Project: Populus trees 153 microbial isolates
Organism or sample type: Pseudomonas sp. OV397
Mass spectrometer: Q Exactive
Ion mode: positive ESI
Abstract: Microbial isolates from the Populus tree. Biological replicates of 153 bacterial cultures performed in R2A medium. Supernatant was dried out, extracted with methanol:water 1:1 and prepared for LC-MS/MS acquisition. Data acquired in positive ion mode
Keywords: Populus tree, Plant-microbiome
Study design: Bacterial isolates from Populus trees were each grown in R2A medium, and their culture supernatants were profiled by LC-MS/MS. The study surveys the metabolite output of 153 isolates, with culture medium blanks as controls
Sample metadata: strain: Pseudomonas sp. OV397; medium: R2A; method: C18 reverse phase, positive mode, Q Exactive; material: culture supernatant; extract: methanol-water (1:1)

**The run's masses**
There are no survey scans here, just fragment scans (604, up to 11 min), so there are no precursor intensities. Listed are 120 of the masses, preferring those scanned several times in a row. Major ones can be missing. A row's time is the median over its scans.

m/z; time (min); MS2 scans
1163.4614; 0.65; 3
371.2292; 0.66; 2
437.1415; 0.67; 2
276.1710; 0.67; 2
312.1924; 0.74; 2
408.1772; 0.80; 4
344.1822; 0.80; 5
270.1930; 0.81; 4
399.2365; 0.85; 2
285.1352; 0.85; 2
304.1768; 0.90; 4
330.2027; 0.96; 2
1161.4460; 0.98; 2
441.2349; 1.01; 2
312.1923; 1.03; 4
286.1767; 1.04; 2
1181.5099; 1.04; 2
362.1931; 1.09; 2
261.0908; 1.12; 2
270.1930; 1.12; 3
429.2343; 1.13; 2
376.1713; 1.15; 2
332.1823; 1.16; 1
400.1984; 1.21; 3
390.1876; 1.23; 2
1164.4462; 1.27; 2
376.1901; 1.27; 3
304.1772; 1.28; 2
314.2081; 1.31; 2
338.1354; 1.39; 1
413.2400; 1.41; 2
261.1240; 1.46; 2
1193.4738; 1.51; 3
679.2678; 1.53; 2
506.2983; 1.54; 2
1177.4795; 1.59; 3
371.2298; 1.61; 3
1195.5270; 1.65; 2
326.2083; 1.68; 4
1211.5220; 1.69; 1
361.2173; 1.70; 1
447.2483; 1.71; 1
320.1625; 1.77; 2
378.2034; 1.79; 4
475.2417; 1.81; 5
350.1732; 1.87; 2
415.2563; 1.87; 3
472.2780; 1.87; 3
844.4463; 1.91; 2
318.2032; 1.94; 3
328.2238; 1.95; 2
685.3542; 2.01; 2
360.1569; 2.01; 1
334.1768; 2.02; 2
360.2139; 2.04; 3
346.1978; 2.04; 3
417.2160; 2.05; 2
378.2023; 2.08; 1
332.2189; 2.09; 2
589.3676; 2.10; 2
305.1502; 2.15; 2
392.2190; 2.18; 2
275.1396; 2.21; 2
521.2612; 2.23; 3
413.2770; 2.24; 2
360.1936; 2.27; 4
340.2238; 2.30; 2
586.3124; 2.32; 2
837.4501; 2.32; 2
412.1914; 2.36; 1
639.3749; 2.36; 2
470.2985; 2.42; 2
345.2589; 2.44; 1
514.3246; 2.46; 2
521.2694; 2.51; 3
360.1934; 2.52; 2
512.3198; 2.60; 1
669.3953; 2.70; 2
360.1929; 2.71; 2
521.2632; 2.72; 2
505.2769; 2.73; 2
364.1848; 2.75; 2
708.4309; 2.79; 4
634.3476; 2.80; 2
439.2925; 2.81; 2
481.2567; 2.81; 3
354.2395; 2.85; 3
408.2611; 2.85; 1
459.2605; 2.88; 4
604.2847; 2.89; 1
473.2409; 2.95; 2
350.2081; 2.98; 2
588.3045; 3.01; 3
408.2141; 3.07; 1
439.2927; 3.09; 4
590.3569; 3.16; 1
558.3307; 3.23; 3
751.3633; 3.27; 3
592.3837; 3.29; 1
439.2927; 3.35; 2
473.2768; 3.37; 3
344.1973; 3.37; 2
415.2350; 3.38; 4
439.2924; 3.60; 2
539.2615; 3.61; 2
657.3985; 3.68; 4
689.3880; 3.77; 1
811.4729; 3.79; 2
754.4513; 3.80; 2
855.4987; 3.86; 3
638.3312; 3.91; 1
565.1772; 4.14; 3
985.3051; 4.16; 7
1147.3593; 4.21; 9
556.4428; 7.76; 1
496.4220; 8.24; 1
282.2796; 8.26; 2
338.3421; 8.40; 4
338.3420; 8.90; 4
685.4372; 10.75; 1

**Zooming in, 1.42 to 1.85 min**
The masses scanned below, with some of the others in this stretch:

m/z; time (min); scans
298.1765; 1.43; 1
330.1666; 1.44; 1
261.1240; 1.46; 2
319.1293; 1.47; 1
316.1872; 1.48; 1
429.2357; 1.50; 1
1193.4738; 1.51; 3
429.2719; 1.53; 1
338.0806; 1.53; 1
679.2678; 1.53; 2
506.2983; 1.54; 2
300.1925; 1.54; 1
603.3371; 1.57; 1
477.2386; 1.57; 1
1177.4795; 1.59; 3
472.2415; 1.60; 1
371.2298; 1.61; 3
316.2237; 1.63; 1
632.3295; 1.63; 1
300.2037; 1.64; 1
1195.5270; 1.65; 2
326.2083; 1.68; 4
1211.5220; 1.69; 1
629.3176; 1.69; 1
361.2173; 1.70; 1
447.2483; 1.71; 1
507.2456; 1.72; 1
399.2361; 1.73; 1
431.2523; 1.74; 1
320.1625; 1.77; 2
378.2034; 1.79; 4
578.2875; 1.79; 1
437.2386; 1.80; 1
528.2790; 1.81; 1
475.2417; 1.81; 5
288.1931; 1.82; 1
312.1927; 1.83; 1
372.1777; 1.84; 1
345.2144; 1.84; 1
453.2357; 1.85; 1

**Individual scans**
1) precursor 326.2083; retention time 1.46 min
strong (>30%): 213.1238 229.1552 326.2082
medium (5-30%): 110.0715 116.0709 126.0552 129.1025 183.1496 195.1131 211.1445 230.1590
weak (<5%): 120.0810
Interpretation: C16H28N3O4+; most likely C16H27N3O4 as [M+H]+. No structure assigned. Class: Polypeptides.
Assigned peaks: 326.2082 C16H28N3O4+ precursor; 229.1552 C11H21N2O3+ (loss of C5H7NO); 213.1238 C10H17N2O3+; 211.1445 C11H19N2O2+; 195.1131 C10H15N2O2+; 183.1496 C10H19N2O+; 126.0552 C6H8NO2+; 116.0709 C5H10NO2+; 110.0715 C5H8N3+
Ranked candidates for C16H27N3O4 [M+H]+: 0.20 Pro-Ile-Pro, CCC(C)C(NC(=O)C1CCCN1)C(=O)N1CCCC1C(=O)O; 0.11 Pro-Pro-Ile, CCC(C)C(NC(=O)C1CCCN1C(=O)C1CCCN1)C(=O)O; 0.08 Pro-Leu-Pro, CC(C)CC(NC(=O)C1CCCN1)C(=O)N1CCCC1C(=O)O; 0.05 Pro-Pro-Leu, CC(C)CC(NC(=O)C1CCCN1C(=O)C1CCCN1)C(=O)O; 0.56 other

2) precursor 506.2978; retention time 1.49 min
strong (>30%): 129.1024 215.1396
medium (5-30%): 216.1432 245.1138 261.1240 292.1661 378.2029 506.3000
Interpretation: C25H40N5O6+; most likely C25H39N5O6 as [M+H]+. No structure assigned. Class: Polypeptides.
Assigned peaks: 506.3000 C25H40N5O6+ precursor; 378.2029 C19H28N3O5+; 292.1661 C15H22N3O3+; 261.1240 C14H17N2O3+; 245.1138 C10H17N2O5+; 215.1396 C10H19N2O3+
Ranked candidates for C25H39N5O6 [M+H]+: 0.21 CC(C)C(NC(=O)C1CCCN1C(=O)C(Cc1ccc(O)cc1)NC(=O)C(N)CCCCN)C(=O)O (in silico); 0.79 other

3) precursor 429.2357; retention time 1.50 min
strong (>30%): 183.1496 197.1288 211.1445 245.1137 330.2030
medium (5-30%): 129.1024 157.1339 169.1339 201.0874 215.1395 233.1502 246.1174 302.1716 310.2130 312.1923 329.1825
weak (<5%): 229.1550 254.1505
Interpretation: C19H33N4O7+; most likely C19H32N4O7 as [M+H]+. No structure assigned.
Assigned peaks: 330.2030 C15H28N3O5+ (loss of C4H5NO2); 329.1825 C14H25N4O5+; 312.1923 C15H26N3O4+; 310.2130 C16H28N3O3+; 302.1716 C13H24N3O5+; 254.1505 C12H20N3O3+; 245.1137 C10H17N2O5+; 233.1502 C10H21N2O4+; 229.1550 C11H21N2O3+; 215.1395 C10H19N2O3+; 211.1445 C11H19N2O2+; 201.0874 C8H13N2O4+; 197.1288 C10H17N2O2+; 183.1496 C10H19N2O+; 169.1339 C9H17N2O+; 157.1339 C8H17N2O+

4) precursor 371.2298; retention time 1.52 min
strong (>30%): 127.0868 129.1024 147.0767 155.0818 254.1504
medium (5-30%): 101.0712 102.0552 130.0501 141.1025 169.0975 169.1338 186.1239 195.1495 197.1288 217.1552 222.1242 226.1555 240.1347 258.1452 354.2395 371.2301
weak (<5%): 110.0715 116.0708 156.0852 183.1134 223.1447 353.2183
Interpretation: C17H31N4O5+; most likely C17H30N4O5 as [M+H]+. No structure assigned.
Assigned peaks: 371.2301 C17H31N4O5+ precursor; 353.2183 C17H29N4O4+ (loss of H2O); 258.1452 C11H20N3O4+; 254.1504 C12H20N3O3+; 240.1347 C11H18N3O3+; 226.1555 C11H20N3O2+; 223.1447 C12H19N2O2+; 222.1242 C11H16N3O2+; 217.1552 C10H21N2O3+; 197.1288 C10H17N2O2+; 195.1495 C11H19N2O+; 186.1239 C8H16N3O2+; 183.1134 C9H15N2O2+; 169.1338 C9H17N2O+; 169.0975 C8H13N2O2+; 155.0818 C7H11N2O2+; 147.0767 C5H11N2O3+; 141.1025 C7H13N2O+; 130.0501 C5H8NO3+; 127.0868 C6H11N2O+; 116.0708 C5H10NO2+; 110.0715 C5H8N3+; 102.0552 C4H8NO2+; 101.0712 C4H9N2O+

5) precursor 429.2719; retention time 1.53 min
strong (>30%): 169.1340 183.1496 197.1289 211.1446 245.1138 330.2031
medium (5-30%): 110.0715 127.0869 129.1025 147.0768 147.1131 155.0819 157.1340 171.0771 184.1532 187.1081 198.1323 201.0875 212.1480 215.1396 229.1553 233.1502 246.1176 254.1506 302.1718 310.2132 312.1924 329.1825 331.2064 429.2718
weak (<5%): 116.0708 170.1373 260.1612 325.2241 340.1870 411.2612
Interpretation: Composition C20H37N4O6+; not identified further.
Assigned peaks: 429.2718 C20H37N4O6+ precursor; 411.2612 C20H35N4O5+ (loss of H2O); 340.1870 C16H26N3O5+ (loss of C4H11NO); 330.2031 C15H28N3O5+ (loss of C5H9NO); 329.1825 C14H25N4O5+; 325.2241 C16H29N4O3+; 312.1924 C15H26N3O4+; 310.2132 C16H28N3O3+; 302.1718 C13H24N3O5+; 260.1612 C11H22N3O4+; 254.1506 C12H20N3O3+; 245.1138 C10H17N2O5+; 233.1502 C10H21N2O4+; 229.1553 C11H21N2O3+; 215.1396 C10H19N2O3+; 211.1446 C11H19N2O2+; 201.0875 C8H13N2O4+; 197.1289 C10H17N2O2+; 187.1081 C8H15N2O3+; 183.1496 C10H19N2O+; 171.0771 C7H11N2O3+; 169.1340 C9H17N2O+; 157.1340 C8H17N2O+; 155.0819 C7H11N2O2+; 147.1131 C6H15N2O2+; 147.0768 C5H11N2O3+; 127.0869 C6H11N2O+; 116.0708 C5H10NO2+; 110.0715 C5H8N3+

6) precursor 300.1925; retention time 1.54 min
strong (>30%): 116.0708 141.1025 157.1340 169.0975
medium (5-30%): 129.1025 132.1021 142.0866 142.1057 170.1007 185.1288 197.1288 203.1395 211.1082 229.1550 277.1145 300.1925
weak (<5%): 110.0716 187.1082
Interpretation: C14H26N3O4+; most likely C14H25N3O4 as [M+H]+. No structure assigned.
Assigned peaks: 300.1925 C14H26N3O4+ precursor; 229.1550 C11H21N2O3+ (loss of C3H5NO); 211.1082 C10H15N2O3+ (loss of C4H11NO); 203.1395 C9H19N2O3+ (loss of C5H7NO); 197.1288 C10H17N2O2+; 187.1082 C8H15N2O3+; 185.1288 C9H17N2O2+; 169.0975 C8H13N2O2+; 157.1340 C8H17N2O+; 142.0866 C7H12NO2+; 141.1025 C7H13N2O+; 132.1021 C6H14NO2+; 116.0708 C5H10NO2+; 110.0716 C5H8N3+

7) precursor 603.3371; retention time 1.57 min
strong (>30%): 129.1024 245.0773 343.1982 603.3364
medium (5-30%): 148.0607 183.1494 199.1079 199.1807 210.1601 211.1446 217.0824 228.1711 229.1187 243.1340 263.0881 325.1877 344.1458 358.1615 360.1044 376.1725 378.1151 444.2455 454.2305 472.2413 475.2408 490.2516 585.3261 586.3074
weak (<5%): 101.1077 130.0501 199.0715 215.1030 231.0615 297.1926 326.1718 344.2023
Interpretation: C26H47N6O10+; most likely C26H46N6O10 as [M+H]+. No structure assigned.
Assigned peaks: 603.3364 C26H47N6O10+ precursor; 586.3074 C26H44N5O10+ (loss of NH3); 585.3261 C26H45N6O9+ (loss of H2O); 490.2516 C20H36N5O9+; 475.2408 C20H35N4O9+; 472.2413 C20H34N5O8+; 454.2305 C20H32N5O7+; 444.2455 C19H34N5O7+; 378.1151 C13H20N3O10+; 376.1725 C15H26N3O8+; 360.1044 C13H18N3O9+; 358.1615 C15H24N3O7+; 344.1458 C14H22N3O7+; 343.1982 C15H27N4O5+; 326.1718 C15H24N3O5+; 325.1877 C15H25N4O4+; 297.1926 C14H25N4O3+; 245.0773 C9H13N2O6+; 243.1340 C11H19N2O4+; 231.0615 C8H11N2O6+; 229.1187 C10H17N2O4+; 228.1711 C11H22N3O2+; 217.0824 C8H13N2O5+; 215.1030 C9H15N2O4+; 211.1446 C11H19N2O2+; 210.1601 C11H20N3O+; 199.1807 C11H23N2O+; 199.1079 C9H15N2O3+; 199.0715 C8H11N2O4+; 183.1494 C10H19N2O+; 148.0607 C5H10NO4+; 130.0501 C5H8NO3+; 101.1077 C5H13N2+

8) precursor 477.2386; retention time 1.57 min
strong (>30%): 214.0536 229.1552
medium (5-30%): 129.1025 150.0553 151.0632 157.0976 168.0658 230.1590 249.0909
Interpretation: Composition C20H37N4O7S+; not identified further. Class: Polypeptides.
Assigned peaks: 229.1552 C11H21N2O3+; 214.0536 C9H12NO3S+; 168.0658 C8H10NO3+; 157.0976 C7H13N2O2+; 151.0632 C8H9NO2+•; 150.0553 C8H8NO2+

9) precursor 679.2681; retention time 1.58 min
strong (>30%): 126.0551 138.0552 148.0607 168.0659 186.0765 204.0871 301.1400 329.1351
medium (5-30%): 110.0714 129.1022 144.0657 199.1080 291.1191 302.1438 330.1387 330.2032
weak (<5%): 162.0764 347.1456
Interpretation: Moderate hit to (NAG)(anNAM)-Ae, CC(=O)NC1C(OC2C3COC(O3)C(NC(C)=O)C2OC(C)C(=O)NC(C)C(=O)NC(CCC(=O)O)C(=O)O)OC(CO)C(O)C1O; C27H42N4O16 as [M+H]+. The formula is firmer than the structure. Compound class: Organic acids and derivatives / Carboxylic acids and derivatives.
Assigned peaks: 329.1351 C14H21N2O7+; 301.1400 C13H21N2O6+; 291.1191 C11H19N2O7+; 204.0871 C8H14NO5+; 186.0765 C8H12NO4+; 168.0659 C8H10NO3+; 148.0607 C5H10NO4+; 144.0657 C6H10NO3+; 138.0552 C7H8NO2+; 126.0551 C6H8NO2+

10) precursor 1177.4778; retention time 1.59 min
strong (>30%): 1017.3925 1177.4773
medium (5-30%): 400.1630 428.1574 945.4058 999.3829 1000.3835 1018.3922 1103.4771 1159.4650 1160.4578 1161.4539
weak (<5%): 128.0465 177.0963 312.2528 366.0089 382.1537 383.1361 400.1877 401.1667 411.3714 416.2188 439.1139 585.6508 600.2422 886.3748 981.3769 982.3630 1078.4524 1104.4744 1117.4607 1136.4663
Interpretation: Mass differences fit H2O to 1159.4650, C2H2O3 to 1103.4771.

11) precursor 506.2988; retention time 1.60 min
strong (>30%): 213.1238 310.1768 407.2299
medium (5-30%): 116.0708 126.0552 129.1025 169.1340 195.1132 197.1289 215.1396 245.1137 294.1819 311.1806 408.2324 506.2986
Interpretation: C25H40N5O6+; most likely C25H39N5O6 as [M+H]+. No structure assigned. Class: Polypeptides.
Assigned peaks: 506.2986 C25H40N5O6+ precursor; 407.2299 C20H31N4O5+ (loss of C5H9NO); 310.1768 C15H24N3O4+; 294.1819 C15H24N3O3+; 245.1137 C10H17N2O5+; 215.1396 C10H19N2O3+; 213.1238 C10H17N2O3+; 197.1289 C10H17N2O2+; 195.1132 C10H15N2O2+; 169.1340 C9H17N2O+; 126.0552 C6H8NO2+; 116.0708 C5H10NO2+
Ranked candidates for C25H39N5O6 [M+H]+: 0.20 CC(C)C(N)C(=O)N1CCCC1C(=O)N1CCCC1C(=O)N1CCCC1C(=O)N1CCCC1C(=O)O (in silico); 0.80 other

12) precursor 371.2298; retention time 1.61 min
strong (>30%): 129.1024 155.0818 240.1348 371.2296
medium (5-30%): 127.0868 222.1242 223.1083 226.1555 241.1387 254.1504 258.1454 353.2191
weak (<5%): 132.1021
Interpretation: C17H31N4O5+; most likely C17H30N4O5 as [M+H]+. No structure assigned. Class: Polypeptides.
Assigned peaks: 371.2296 C17H31N4O5+ precursor; 353.2191 C17H29N4O4+ (loss of H2O); 258.1454 C11H20N3O4+; 254.1504 C12H20N3O3+; 240.1348 C11H18N3O3+; 226.1555 C11H20N3O2+; 223.1083 C11H15N2O3+; 222.1242 C11H16N3O2+; 155.0818 C7H11N2O2+; 132.1021 C6H14NO2+; 127.0868 C6H11N2O+

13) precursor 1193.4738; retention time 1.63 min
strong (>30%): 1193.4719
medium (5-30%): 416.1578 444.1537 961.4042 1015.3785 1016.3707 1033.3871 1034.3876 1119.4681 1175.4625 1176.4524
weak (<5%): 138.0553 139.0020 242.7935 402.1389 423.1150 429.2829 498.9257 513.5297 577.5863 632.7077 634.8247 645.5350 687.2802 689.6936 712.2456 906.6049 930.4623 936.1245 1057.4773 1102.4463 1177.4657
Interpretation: Mass differences fit H2O to 1175.4625. By mass alone: 138.0553 C7H8NO2+.

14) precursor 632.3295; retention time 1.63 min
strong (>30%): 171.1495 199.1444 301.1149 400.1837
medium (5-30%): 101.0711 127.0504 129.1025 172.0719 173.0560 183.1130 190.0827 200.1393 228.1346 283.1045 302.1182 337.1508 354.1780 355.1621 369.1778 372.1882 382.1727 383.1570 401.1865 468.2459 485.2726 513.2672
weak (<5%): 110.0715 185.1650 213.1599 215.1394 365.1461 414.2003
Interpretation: Ranked ion formulas (unconfirmed): C34H47N3NaO7+, score 0.26. By mass alone: 173.0560 C6H9N2O4+, 172.0719 C6H10N3O3+, 171.1495 C9H19N2O+, 127.0504 C5H7N2O2+, 101.0711 C4H9N2O+.

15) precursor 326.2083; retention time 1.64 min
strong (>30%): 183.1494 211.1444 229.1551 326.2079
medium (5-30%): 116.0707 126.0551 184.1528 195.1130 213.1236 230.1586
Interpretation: C16H28N3O4+; most likely C16H27N3O4 as [M+H]+. No structure assigned.
Assigned peaks: 326.2079 C16H28N3O4+ precursor; 229.1551 C11H21N2O3+ (loss of C5H7NO); 213.1236 C10H17N2O3+; 211.1444 C11H19N2O2+; 195.1130 C10H15N2O2+; 183.1494 C10H19N2O+; 126.0551 C6H8NO2+; 116.0707 C5H10NO2+
Ranked candidates for C16H27N3O4 [M+H]+: 0.20 Pro-Ile-Pro, CCC(C)C(NC(=O)C1CCCN1)C(=O)N1CCCC1C(=O)O; 0.11 Pro-Pro-Ile, CCC(C)C(NC(=O)C1CCCN1C(=O)C1CCCN1)C(=O)O; 0.08 Pro-Leu-Pro, CC(C)CC(NC(=O)C1CCCN1)C(=O)N1CCCC1C(=O)O; 0.05 Pro-Pro-Leu, CC(C)CC(NC(=O)C1CCCN1C(=O)C1CCCN1)C(=O)O; 0.56 other

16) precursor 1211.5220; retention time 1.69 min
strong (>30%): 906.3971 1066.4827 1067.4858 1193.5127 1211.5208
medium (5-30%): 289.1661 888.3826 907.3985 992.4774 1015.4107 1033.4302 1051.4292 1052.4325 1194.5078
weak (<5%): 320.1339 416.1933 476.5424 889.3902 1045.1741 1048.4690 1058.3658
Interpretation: Ion formula probably C48H79N10O26+. This ion alone may not settle the call.
Assigned peaks: 1211.5208 C48H79N10O26+ precursor; 1058.3658 C38H60N9O26+; 320.1339 C13H22NO8+; 289.1661 C15H21N4O2+

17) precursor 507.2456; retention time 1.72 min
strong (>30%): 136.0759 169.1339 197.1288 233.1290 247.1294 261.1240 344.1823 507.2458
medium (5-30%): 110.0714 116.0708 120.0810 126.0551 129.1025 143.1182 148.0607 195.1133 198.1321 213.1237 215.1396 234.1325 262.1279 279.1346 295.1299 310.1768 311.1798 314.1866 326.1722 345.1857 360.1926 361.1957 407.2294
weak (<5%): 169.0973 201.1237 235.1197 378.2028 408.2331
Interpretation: C24H35N4O8+; most likely C24H34N4O8 as [M+H]+. No structure assigned. Class: Polypeptides.
Assigned peaks: 507.2458 C24H35N4O8+ precursor; 407.2294 C20H31N4O5+; 378.2028 C19H28N3O5+; 360.1926 C19H26N3O4+; 344.1823 C15H26N3O6+; 326.1722 C15H24N3O5+; 314.1866 C18H24N3O2+; 310.1768 C15H24N3O4+; 295.1299 C14H19N2O5+; 279.1346 C14H19N2O4+; 261.1240 C14H17N2O3+; 247.1294 C10H19N2O5+; 235.1197 C11H15N4O2+; 233.1290 C13H17N2O2+; 215.1396 C10H19N2O3+; 213.1237 C10H17N2O3+; 201.1237 C9H17N2O3+; 197.1288 C10H17N2O2+; 195.1133 C10H15N2O2+; 169.1339 C9H17N2O+; 169.0973 C8H13N2O2+; 148.0607 C5H10NO4+; 143.1182 C7H15N2O+; 136.0759 C8H10NO+; 126.0551 C6H8NO2+; 116.0708 C5H10NO2+; 110.0714 C5H8N3+
Ranked candidates for C24H34N4O8 [M+H]+: 0.16 CC(C)C(NC(=O)C1CCCN1C(=O)C(N)Cc1ccc(O)cc1)C(=O)NC(CCC(=O)O)C(=O)O (in silico); 0.84 other

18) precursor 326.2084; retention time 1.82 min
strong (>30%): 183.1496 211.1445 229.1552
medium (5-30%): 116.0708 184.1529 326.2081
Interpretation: C16H28N3O4+; most likely C16H27N3O4 as [M+H]+. No structure assigned.
Assigned peaks: 326.2081 C16H28N3O4+ precursor; 229.1552 C11H21N2O3+ (loss of C5H7NO); 211.1445 C11H19N2O2+; 183.1496 C10H19N2O+; 116.0708 C5H10NO2+
Ranked candidates for C16H27N3O4 [M+H]+: 0.47 Pro-Ile-Pro, CCC(C)C(NC(=O)C1CCCN1)C(=O)N1CCCC1C(=O)O; 0.14 Pro-Leu-Pro, CC(C)CC(NC(=O)C1CCCN1)C(=O)N1CCCC1C(=O)O; 0.39 other

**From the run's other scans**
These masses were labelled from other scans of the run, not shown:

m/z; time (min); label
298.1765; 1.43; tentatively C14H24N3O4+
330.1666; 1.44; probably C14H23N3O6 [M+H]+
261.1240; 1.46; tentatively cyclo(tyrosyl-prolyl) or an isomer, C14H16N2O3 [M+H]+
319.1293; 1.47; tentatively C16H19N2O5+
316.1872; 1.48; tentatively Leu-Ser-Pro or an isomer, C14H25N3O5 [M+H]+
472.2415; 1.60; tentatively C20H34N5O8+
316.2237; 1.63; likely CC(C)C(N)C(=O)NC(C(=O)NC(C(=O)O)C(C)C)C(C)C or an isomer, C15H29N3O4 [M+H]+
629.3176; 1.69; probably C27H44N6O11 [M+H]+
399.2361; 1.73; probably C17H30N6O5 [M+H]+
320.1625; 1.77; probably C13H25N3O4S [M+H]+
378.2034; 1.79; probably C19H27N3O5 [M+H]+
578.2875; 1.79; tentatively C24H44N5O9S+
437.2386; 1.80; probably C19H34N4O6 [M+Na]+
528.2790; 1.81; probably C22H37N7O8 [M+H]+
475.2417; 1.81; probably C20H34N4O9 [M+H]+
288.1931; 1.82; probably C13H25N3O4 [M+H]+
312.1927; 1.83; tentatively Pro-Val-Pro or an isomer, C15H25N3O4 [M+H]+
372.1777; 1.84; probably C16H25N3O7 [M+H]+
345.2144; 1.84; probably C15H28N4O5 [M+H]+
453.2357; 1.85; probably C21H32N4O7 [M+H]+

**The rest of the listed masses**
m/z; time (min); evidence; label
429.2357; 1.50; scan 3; probably C19H32N4O7 [M+H]+
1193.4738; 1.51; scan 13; not assigned
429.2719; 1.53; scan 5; C20H37N4O6+
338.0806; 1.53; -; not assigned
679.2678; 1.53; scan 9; tentatively (NAG)(anNAM)-Ae or an isomer, C27H42N4O16 [M+H]+
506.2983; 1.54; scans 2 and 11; probably C25H39N5O6 [M+H]+
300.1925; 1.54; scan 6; probably C14H25N3O4 [M+H]+
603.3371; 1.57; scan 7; probably C26H46N6O10 [M+H]+
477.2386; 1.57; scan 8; C20H37N4O7S+
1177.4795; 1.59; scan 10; not assigned
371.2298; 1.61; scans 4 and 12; probably C17H30N4O5 [M+H]+
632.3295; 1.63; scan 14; not assigned
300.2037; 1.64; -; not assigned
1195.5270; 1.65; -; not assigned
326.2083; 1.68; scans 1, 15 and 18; probably C16H27N3O4 [M+H]+
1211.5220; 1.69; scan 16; tentatively C48H79N10O26+
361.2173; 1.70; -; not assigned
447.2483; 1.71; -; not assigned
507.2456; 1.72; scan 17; probably C24H34N4O8 [M+H]+
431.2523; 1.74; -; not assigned